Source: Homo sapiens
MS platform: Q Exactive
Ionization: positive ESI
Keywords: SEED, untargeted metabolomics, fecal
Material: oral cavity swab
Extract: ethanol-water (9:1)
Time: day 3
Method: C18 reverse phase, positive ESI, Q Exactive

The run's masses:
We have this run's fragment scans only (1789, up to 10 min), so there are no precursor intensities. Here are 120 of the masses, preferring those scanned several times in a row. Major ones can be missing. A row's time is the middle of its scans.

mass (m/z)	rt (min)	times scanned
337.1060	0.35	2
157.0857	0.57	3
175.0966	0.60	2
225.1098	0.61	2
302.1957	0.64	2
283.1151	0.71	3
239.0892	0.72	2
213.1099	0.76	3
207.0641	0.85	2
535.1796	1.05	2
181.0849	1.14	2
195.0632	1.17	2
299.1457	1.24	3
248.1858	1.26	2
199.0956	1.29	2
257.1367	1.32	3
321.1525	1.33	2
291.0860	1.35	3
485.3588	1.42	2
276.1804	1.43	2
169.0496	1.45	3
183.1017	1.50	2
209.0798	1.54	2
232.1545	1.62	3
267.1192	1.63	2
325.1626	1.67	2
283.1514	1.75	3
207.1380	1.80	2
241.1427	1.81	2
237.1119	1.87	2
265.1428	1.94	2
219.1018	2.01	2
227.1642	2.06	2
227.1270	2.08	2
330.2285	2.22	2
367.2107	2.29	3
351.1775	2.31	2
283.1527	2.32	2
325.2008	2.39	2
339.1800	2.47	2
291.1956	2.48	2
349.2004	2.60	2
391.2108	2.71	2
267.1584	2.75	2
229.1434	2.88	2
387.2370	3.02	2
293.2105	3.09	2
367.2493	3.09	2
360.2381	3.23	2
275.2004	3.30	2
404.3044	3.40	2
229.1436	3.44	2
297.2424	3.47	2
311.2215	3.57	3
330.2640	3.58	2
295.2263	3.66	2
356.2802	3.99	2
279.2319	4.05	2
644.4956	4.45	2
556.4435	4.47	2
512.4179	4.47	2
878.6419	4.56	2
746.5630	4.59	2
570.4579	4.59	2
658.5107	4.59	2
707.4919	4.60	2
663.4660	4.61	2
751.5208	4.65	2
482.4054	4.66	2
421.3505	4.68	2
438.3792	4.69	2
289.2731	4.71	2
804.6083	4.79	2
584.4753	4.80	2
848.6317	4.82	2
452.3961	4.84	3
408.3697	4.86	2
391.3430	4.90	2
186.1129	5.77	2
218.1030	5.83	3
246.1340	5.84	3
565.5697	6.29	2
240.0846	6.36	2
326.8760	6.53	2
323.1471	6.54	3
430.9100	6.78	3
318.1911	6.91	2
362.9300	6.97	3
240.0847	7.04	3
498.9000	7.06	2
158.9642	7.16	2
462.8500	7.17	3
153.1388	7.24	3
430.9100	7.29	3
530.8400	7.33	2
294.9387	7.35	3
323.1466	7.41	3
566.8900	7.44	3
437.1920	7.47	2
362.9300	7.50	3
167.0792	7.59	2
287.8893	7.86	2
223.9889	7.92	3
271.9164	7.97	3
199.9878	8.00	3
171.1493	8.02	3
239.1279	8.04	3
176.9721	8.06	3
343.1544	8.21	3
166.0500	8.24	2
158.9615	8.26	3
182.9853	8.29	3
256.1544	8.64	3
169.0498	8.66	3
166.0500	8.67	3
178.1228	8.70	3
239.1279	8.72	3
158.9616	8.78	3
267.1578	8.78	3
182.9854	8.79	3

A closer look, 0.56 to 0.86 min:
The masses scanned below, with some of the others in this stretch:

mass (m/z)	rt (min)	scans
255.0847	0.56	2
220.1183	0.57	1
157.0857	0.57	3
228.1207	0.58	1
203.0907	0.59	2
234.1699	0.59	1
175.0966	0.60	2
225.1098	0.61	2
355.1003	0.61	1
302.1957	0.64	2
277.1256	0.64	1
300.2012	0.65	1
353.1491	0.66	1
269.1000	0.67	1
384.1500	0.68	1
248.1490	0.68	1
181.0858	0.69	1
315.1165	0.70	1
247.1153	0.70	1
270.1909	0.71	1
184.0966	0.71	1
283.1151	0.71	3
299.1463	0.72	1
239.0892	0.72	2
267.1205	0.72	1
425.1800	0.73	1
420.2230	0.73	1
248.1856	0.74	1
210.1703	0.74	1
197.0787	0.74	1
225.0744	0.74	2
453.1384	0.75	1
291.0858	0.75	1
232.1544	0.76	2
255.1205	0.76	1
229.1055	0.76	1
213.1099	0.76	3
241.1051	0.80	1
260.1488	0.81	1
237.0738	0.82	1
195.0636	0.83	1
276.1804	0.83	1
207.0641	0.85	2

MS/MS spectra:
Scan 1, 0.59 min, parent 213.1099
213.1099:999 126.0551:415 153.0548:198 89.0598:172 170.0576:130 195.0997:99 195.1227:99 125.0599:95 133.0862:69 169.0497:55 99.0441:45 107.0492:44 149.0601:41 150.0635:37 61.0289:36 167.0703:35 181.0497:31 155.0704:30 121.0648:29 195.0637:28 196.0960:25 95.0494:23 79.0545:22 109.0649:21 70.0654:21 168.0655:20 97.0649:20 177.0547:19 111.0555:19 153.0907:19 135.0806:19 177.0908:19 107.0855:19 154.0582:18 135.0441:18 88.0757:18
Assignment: Ion formula probably C9H18NaO4+.

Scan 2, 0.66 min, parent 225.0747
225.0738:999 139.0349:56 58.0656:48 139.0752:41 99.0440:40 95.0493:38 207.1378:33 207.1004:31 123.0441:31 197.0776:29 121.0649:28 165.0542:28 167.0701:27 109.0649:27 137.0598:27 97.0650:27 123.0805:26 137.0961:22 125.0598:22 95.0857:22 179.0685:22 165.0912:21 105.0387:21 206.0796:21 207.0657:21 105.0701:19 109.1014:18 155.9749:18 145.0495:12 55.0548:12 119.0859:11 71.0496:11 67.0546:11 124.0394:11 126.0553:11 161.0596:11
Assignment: Ion formula probably C9H14NaO5+. A better scan would help confirm this.
Assigned peaks:
- 55.0548 = C4H7+
- 67.0546 = C5H7+
- 71.0496 = C4H7O+
- 95.0493 = C6H7O+
- 95.0857 = C7H11+
- 97.0650 = C6H9O+
- 99.0440 = C5H7O2+
- 105.0701 = C8H9+
- 109.0649 = C7H9O+
- 121.0649 = C8H9O+
- 123.0441 = C7H7O2+
- 125.0598 = C7H9O2+
- 137.0598 = C8H9O2+
- 139.0752 = C8H11O2+
- 145.0495 = C6H9O4+
- 165.0542 = C9H9O3+
- 167.0701 = C9H11O3+
- 179.0685 = C8H12NaO3+
- 197.0776 = C8H14NaO4+
- 225.0738 = C9H14NaO5+ precursor

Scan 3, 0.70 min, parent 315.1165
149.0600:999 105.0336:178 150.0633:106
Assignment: Ion formula probably C11H20N2NaO7+. This ion alone may not settle the call.
Assigned peaks:
- 105.0336 = C7H5O+
- 149.0600 = C9H9O2+

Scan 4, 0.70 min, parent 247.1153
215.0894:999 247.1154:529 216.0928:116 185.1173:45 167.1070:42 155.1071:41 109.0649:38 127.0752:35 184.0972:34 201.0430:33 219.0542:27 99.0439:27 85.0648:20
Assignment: Ion formula probably C9H20NaO6+. A better scan would help confirm this.
Assigned peaks:
- 155.1071 = C9H15O2+
- 215.0894 = C8H16NaO5+
- 247.1154 = C9H20NaO6+ precursor

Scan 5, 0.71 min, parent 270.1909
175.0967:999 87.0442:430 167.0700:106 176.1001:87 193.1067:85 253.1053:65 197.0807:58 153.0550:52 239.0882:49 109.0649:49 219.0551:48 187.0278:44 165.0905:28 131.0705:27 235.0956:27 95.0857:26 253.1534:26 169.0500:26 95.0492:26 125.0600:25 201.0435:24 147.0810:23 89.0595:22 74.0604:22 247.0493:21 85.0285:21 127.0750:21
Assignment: Ion formula probably C11H28NO6+.
Assigned peaks:
- 87.0442 = C4H7O2+
- 109.0649 = C7H9O+
- 175.0967 = C8H15O4+
- 193.1067 = C8H17O5+

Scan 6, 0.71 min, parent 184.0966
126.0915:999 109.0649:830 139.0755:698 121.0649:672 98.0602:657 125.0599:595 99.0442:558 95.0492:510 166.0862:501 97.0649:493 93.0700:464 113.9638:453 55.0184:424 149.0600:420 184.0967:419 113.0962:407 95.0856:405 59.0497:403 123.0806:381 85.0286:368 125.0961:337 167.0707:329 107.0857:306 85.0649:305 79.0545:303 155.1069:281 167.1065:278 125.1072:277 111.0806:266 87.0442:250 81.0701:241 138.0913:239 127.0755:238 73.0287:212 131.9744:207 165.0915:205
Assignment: Composition C9H14NO3+; not identified further.
Assigned peaks:
- 55.0184 = C3H3O+
- 59.0497 = C3H7O+
- 73.0287 = C3H5O2+
- 79.0545 = C6H7+
- 81.0701 = C6H9+
- 85.0286 = C4H5O2+
- 85.0649 = C5H9O+
- 87.0442 = C4H7O2+
- 93.0700 = C7H9+
- 95.0492 = C6H7O+
- 95.0856 = C7H11+
- 97.0649 = C6H9O+
- 98.0602 = C5H8NO+
- 99.0442 = C5H7O2+
- 107.0857 = C8H11+
- 109.0649 = C7H9O+
- 111.0806 = C7H11O+
- 113.0962 = C7H13O+
- 121.0649 = C8H9O+
- 125.0599 = C7H9O2+
- 125.0961 = C8H13O+
- 126.0915 = C7H12NO+
- 127.0755 = C7H11O2+
- 138.0913 = C8H12NO+
- 139.0755 = C8H11O2+
- 149.0600 = C9H9O2+
- 166.0862 = C9H12NO2+
- 167.0707 = C9H11O3+
- 184.0967 = C9H14NO3+ precursor

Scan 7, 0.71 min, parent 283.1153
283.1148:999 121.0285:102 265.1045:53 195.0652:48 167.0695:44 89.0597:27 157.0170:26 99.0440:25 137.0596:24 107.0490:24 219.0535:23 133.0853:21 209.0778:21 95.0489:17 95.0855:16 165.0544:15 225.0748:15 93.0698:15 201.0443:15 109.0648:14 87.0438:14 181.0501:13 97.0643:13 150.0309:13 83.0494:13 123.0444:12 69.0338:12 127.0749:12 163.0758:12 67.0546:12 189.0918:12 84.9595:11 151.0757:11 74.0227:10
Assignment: Ion formula probably C12H20NaO6+.
Assigned peaks:
- 67.0546 = C5H7+
- 69.0338 = C4H5O+
- 83.0494 = C5H7O+
- 87.0438 = C4H7O2+
- 89.0597 = C4H9O2+
- 93.0698 = C7H9+
- 95.0489 = C6H7O+
- 95.0855 = C7H11+
- 97.0643 = C6H9O+
- 99.0440 = C5H7O2+
- 107.0490 = C7H7O+
- 109.0648 = C7H9O+
- 121.0285 = C7H5O2+
- 123.0444 = C7H7O2+
- 127.0749 = C7H11O2+
- 133.0853 = C6H13O3+
- 137.0596 = C8H9O2+
- 150.0309 = C8H6O3+•
- 151.0757 = C9H11O2+
- 163.0758 = C10H11O2+
- 165.0544 = C9H9O3+
- 167.0695 = C9H11O3+
- 181.0501 = C9H9O4+
- 189.0918 = C12H13O2+
- 195.0652 = C10H11O4+
- 209.0778 = C9H14NaO4+
- 265.1045 = C12H18NaO5+
- 283.1148 = C12H20NaO6+ precursor
Structure candidates for C12H20O6 [M+Na]+, most likely first:
- CC1(C)OCC2OC3(COC(C)(C)O3)C(O)C2O1 0.14
- CC1(C)OC2C(CO)OC3(COC(C)(C)O3)C2O1 0.04
- none of these 0.82

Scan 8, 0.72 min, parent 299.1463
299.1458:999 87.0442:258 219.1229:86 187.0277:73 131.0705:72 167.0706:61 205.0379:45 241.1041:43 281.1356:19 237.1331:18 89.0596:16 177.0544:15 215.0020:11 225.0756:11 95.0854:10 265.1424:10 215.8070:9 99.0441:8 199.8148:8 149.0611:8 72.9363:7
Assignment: Ion formula probably C13H24NaO6+. A better scan would help confirm this.
Assigned peaks:
- 87.0442 = C4H7O2+
- 89.0596 = C4H9O2+
- 131.0705 = C6H11O3+
- 219.1229 = C10H19O5+
- 237.1331 = C10H21O6+
- 241.1041 = C10H18NaO5+
- 281.1356 = C13H22NaO5+
- 299.1458 = C13H24NaO6+ precursor

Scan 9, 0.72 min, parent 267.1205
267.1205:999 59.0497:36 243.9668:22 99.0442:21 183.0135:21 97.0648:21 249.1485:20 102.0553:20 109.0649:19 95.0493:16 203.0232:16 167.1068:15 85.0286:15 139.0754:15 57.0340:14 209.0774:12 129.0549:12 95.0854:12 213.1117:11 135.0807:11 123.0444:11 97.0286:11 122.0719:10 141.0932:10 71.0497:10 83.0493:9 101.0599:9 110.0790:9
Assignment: C12H20NaO5+; most likely C12H20O5 as [M+Na]+. No structure assigned. A better scan would help confirm this.
Assigned peaks:
- 57.0340 = C3H5O+
- 59.0497 = C3H7O+
- 71.0497 = C4H7O+
- 83.0493 = C5H7O+
- 85.0286 = C4H5O2+
- 95.0493 = C6H7O+
- 95.0854 = C7H11+
- 97.0286 = C5H5O2+
- 97.0648 = C6H9O+
- 99.0442 = C5H7O2+
- 101.0599 = C5H9O2+
- 109.0649 = C7H9O+
- 122.0719 = C8H10O+•
- 123.0444 = C7H7O2+
- 129.0549 = C6H9O3+
- 135.0807 = C9H11O+
- 139.0754 = C8H11O2+
- 167.1068 = C10H15O2+
- 213.1117 = C11H17O4+
- 267.1205 = C12H20NaO5+ precursor

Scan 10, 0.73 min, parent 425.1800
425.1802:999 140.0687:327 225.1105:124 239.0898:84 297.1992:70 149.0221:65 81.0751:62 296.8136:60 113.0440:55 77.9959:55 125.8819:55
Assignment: Ion formula probably C19H30NaO9+. This ion alone may not settle the call.

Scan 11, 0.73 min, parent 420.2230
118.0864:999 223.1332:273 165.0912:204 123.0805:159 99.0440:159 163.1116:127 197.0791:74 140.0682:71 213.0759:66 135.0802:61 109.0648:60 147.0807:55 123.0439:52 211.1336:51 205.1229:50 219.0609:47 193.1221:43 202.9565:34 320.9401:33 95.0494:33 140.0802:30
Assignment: Composition C19H34NO9+; not identified further. A better scan would help confirm this.
Assigned peaks:
- 99.0440 = C5H7O2+
- 109.0648 = C7H9O+
- 123.0439 = C7H7O2+
- 135.0802 = C9H11O+
- 147.0807 = C10H11O+
- 163.1116 = C11H15O+
- 165.0912 = C10H13O2+
- 193.1221 = C12H17O2+
- 205.1229 = C13H17O2+
- 211.1336 = C12H19O3+
- 213.0759 = C10H13O5+
- 223.1332 = C13H19O3+

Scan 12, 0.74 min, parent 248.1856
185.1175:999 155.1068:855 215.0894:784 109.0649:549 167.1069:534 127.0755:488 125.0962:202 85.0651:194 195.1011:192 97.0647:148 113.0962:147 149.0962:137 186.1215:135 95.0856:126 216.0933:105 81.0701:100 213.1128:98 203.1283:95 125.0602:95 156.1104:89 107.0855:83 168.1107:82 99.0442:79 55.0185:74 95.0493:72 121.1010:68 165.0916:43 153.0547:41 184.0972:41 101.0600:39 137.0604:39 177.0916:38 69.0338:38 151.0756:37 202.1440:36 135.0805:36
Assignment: C12H26NO4+; most likely C12H22O4 as [M+NH4]+. No structure assigned.
Assigned peaks:
- 55.0185 = C3H3O+
- 81.0701 = C6H9+
- 85.0651 = C5H9O+
- 95.0493 = C6H7O+
- 95.0856 = C7H11+
- 97.0647 = C6H9O+
- 99.0442 = C5H7O2+
- 107.0855 = C8H11+
- 109.0649 = C7H9O+
- 113.0962 = C7H13O+
- 121.1010 = C9H13+
- 125.0602 = C7H9O2+
- 125.0962 = C8H13O+
- 127.0755 = C7H11O2+
- 149.0962 = C10H13O+
- 155.1068 = C9H15O2+
- 167.1069 = C10H15O2+
- 185.1175 = C10H17O3+
- 203.1283 = C10H19O4+

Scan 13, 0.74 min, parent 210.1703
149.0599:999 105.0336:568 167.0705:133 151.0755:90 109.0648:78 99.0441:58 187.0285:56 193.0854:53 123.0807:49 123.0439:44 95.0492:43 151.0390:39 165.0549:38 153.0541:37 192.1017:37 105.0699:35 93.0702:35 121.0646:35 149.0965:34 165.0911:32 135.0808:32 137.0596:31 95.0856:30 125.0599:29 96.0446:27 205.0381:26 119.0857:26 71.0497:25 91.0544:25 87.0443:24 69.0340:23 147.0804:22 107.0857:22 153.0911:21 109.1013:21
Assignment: Ion formula probably C9H24NO4+. The call may need more than this one scan. Some main peaks are unassigned, so the spectrum may be mixed.

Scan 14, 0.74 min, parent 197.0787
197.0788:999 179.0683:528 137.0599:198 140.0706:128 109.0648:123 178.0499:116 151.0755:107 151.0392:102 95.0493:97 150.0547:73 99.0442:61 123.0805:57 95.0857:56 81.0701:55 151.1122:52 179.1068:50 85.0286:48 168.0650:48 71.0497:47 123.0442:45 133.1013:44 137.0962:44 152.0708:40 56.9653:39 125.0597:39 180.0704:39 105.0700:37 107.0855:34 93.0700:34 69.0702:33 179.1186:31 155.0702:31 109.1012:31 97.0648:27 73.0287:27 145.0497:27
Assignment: C8H14NaO4+; most likely C8H14O4 as [M+Na]+. No structure assigned.
Assigned peaks:
- 69.0702 = C5H9+
- 71.0497 = C4H7O+
- 73.0287 = C3H5O2+
- 81.0701 = C6H9+
- 85.0286 = C4H5O2+
- 93.0700 = C7H9+
- 95.0493 = C6H7O+
- 95.0857 = C7H11+
- 97.0648 = C6H9O+
- 99.0442 = C5H7O2+
- 105.0700 = C8H9+
- 109.0648 = C7H9O+
- 123.0442 = C7H7O2+
- 125.0597 = C7H9O2+
- 137.0599 = C8H9O2+
- 145.0497 = C6H9O4+
- 155.0702 = C8H11O3+
- 179.0683 = C8H12NaO3+
- 197.0788 = C8H14NaO4+ precursor

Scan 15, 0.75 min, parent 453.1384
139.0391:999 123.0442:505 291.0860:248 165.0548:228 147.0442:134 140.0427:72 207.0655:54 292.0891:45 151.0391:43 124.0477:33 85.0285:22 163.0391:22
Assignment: Tentatively Catechin 7-O-glucopyranoside, OCC1OC(Oc2cc(O)c3c(c2)OC(c2ccc(O)c(O)c2)C(O)C3)C(O)C(O)C1O or a related isomer (C21H24O11, [M+H]+).
Assigned peaks:
- 123.0442 = C7H7O2+
- 139.0391 = C7H7O3+
- 147.0442 = C9H7O2+
- 151.0391 = C8H7O3+
- 165.0548 = C9H9O3+
- 207.0655 = C11H11O4+
- 291.0860 = C15H15O6+

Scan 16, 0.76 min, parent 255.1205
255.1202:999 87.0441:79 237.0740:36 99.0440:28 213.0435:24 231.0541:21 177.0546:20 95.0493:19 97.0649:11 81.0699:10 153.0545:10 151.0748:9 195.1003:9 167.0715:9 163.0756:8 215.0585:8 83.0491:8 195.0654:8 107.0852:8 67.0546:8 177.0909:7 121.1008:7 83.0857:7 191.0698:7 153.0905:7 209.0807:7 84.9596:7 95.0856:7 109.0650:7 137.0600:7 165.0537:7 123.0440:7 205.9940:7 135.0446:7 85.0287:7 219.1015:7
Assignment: C11H20NaO5+; most likely C11H20O5 as [M+Na]+. No structure assigned. A better scan would help confirm this.
Assigned peaks:
- 67.0546 = C5H7+
- 81.0699 = C6H9+
- 83.0491 = C5H7O+
- 83.0857 = C6H11+
- 85.0287 = C4H5O2+
- 87.0441 = C4H7O2+
- 95.0493 = C6H7O+
- 95.0856 = C7H11+
- 97.0649 = C6H9O+
- 99.0440 = C5H7O2+
- 107.0852 = C8H11+
- 109.0650 = C7H9O+
- 121.1008 = C9H13+
- 123.0440 = C7H7O2+
- 135.0446 = C8H7O2+
- 137.0600 = C8H9O2+
- 151.0748 = C9H11O2+
- 153.0545 = C8H9O3+
- 153.0905 = C9H13O2+
- 163.0756 = C10H11O2+
- 167.0715 = C9H11O3+
- 177.0909 = C11H13O2+
- 195.1003 = C9H16NaO3+
- 255.1202 = C11H20NaO5+ precursor

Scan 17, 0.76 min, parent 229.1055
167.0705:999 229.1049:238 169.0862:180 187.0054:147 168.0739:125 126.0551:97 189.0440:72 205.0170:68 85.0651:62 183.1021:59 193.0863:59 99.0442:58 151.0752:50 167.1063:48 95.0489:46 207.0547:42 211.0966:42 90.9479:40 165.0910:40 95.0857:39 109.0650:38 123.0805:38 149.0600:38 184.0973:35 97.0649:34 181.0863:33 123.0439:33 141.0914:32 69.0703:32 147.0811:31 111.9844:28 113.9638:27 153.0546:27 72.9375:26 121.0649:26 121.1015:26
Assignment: Ion formula probably C9H18NaO5+. A better scan would help confirm this.

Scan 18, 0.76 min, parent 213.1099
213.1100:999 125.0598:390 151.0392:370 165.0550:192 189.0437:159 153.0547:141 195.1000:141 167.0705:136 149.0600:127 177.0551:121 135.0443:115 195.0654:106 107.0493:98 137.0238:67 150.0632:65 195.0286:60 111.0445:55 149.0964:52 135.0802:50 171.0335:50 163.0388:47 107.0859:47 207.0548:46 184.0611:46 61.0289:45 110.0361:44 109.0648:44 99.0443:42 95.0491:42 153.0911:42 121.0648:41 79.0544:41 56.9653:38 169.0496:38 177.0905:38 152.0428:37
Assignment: Ion formula probably C9H18NaO4+. The call may need more than this one scan.

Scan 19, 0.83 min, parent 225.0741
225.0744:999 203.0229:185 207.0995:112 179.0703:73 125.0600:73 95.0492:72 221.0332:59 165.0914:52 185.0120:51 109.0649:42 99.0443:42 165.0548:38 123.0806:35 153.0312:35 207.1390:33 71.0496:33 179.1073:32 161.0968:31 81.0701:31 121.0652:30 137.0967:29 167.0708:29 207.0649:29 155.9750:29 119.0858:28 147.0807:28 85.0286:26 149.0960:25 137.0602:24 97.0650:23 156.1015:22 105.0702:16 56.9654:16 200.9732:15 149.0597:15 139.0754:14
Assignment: Ion formula probably C9H14NaO5+. A better scan would help confirm this.

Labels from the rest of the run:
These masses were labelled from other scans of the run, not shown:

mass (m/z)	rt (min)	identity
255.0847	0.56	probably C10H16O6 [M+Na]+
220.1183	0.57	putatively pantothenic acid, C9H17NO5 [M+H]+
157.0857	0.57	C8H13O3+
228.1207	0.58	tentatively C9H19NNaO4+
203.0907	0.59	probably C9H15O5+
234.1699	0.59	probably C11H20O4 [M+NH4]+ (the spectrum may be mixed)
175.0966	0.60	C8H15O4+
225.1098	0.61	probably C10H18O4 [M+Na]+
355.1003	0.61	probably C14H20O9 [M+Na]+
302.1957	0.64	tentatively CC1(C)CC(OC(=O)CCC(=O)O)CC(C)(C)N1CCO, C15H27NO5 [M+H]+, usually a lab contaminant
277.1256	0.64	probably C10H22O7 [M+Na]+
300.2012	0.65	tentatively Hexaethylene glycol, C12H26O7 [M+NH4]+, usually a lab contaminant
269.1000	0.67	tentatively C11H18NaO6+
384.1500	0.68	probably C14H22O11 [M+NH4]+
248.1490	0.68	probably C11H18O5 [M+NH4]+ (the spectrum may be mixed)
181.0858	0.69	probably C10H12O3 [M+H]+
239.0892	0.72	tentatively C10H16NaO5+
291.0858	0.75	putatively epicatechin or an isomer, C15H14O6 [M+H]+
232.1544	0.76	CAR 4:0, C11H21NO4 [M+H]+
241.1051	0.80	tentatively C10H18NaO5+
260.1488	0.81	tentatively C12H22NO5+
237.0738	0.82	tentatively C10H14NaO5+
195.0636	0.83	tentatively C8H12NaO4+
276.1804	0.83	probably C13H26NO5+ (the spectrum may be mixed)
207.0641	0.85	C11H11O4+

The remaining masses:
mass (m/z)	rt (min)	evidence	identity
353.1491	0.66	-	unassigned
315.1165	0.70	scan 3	tentatively C11H20N2NaO7+
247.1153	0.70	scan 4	tentatively C9H20NaO6+
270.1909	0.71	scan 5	tentatively C11H28NO6+
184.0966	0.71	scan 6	C9H14NO3+
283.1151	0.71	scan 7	tentatively C12H20NaO6+
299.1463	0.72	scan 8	tentatively C13H24NaO6+
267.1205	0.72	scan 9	probably C12H20O5 [M+Na]+
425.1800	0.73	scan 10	tentatively C19H30NaO9+
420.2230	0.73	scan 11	probably C19H34NO9+
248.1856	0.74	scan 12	probably C12H22O4 [M+NH4]+
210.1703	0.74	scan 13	tentatively C9H24NO4+ (the spectrum may be mixed)
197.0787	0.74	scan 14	probably C8H14O4 [M+Na]+
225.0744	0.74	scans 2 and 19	tentatively C9H14NaO5+
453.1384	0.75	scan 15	tentatively Catechin 7-O-glucopyranoside or an isomer, C21H24O11 [M+H]+
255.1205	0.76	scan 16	probably C11H20O5 [M+Na]+
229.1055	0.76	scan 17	tentatively C9H18NaO5+
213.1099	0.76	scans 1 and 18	tentatively C9H18NaO4+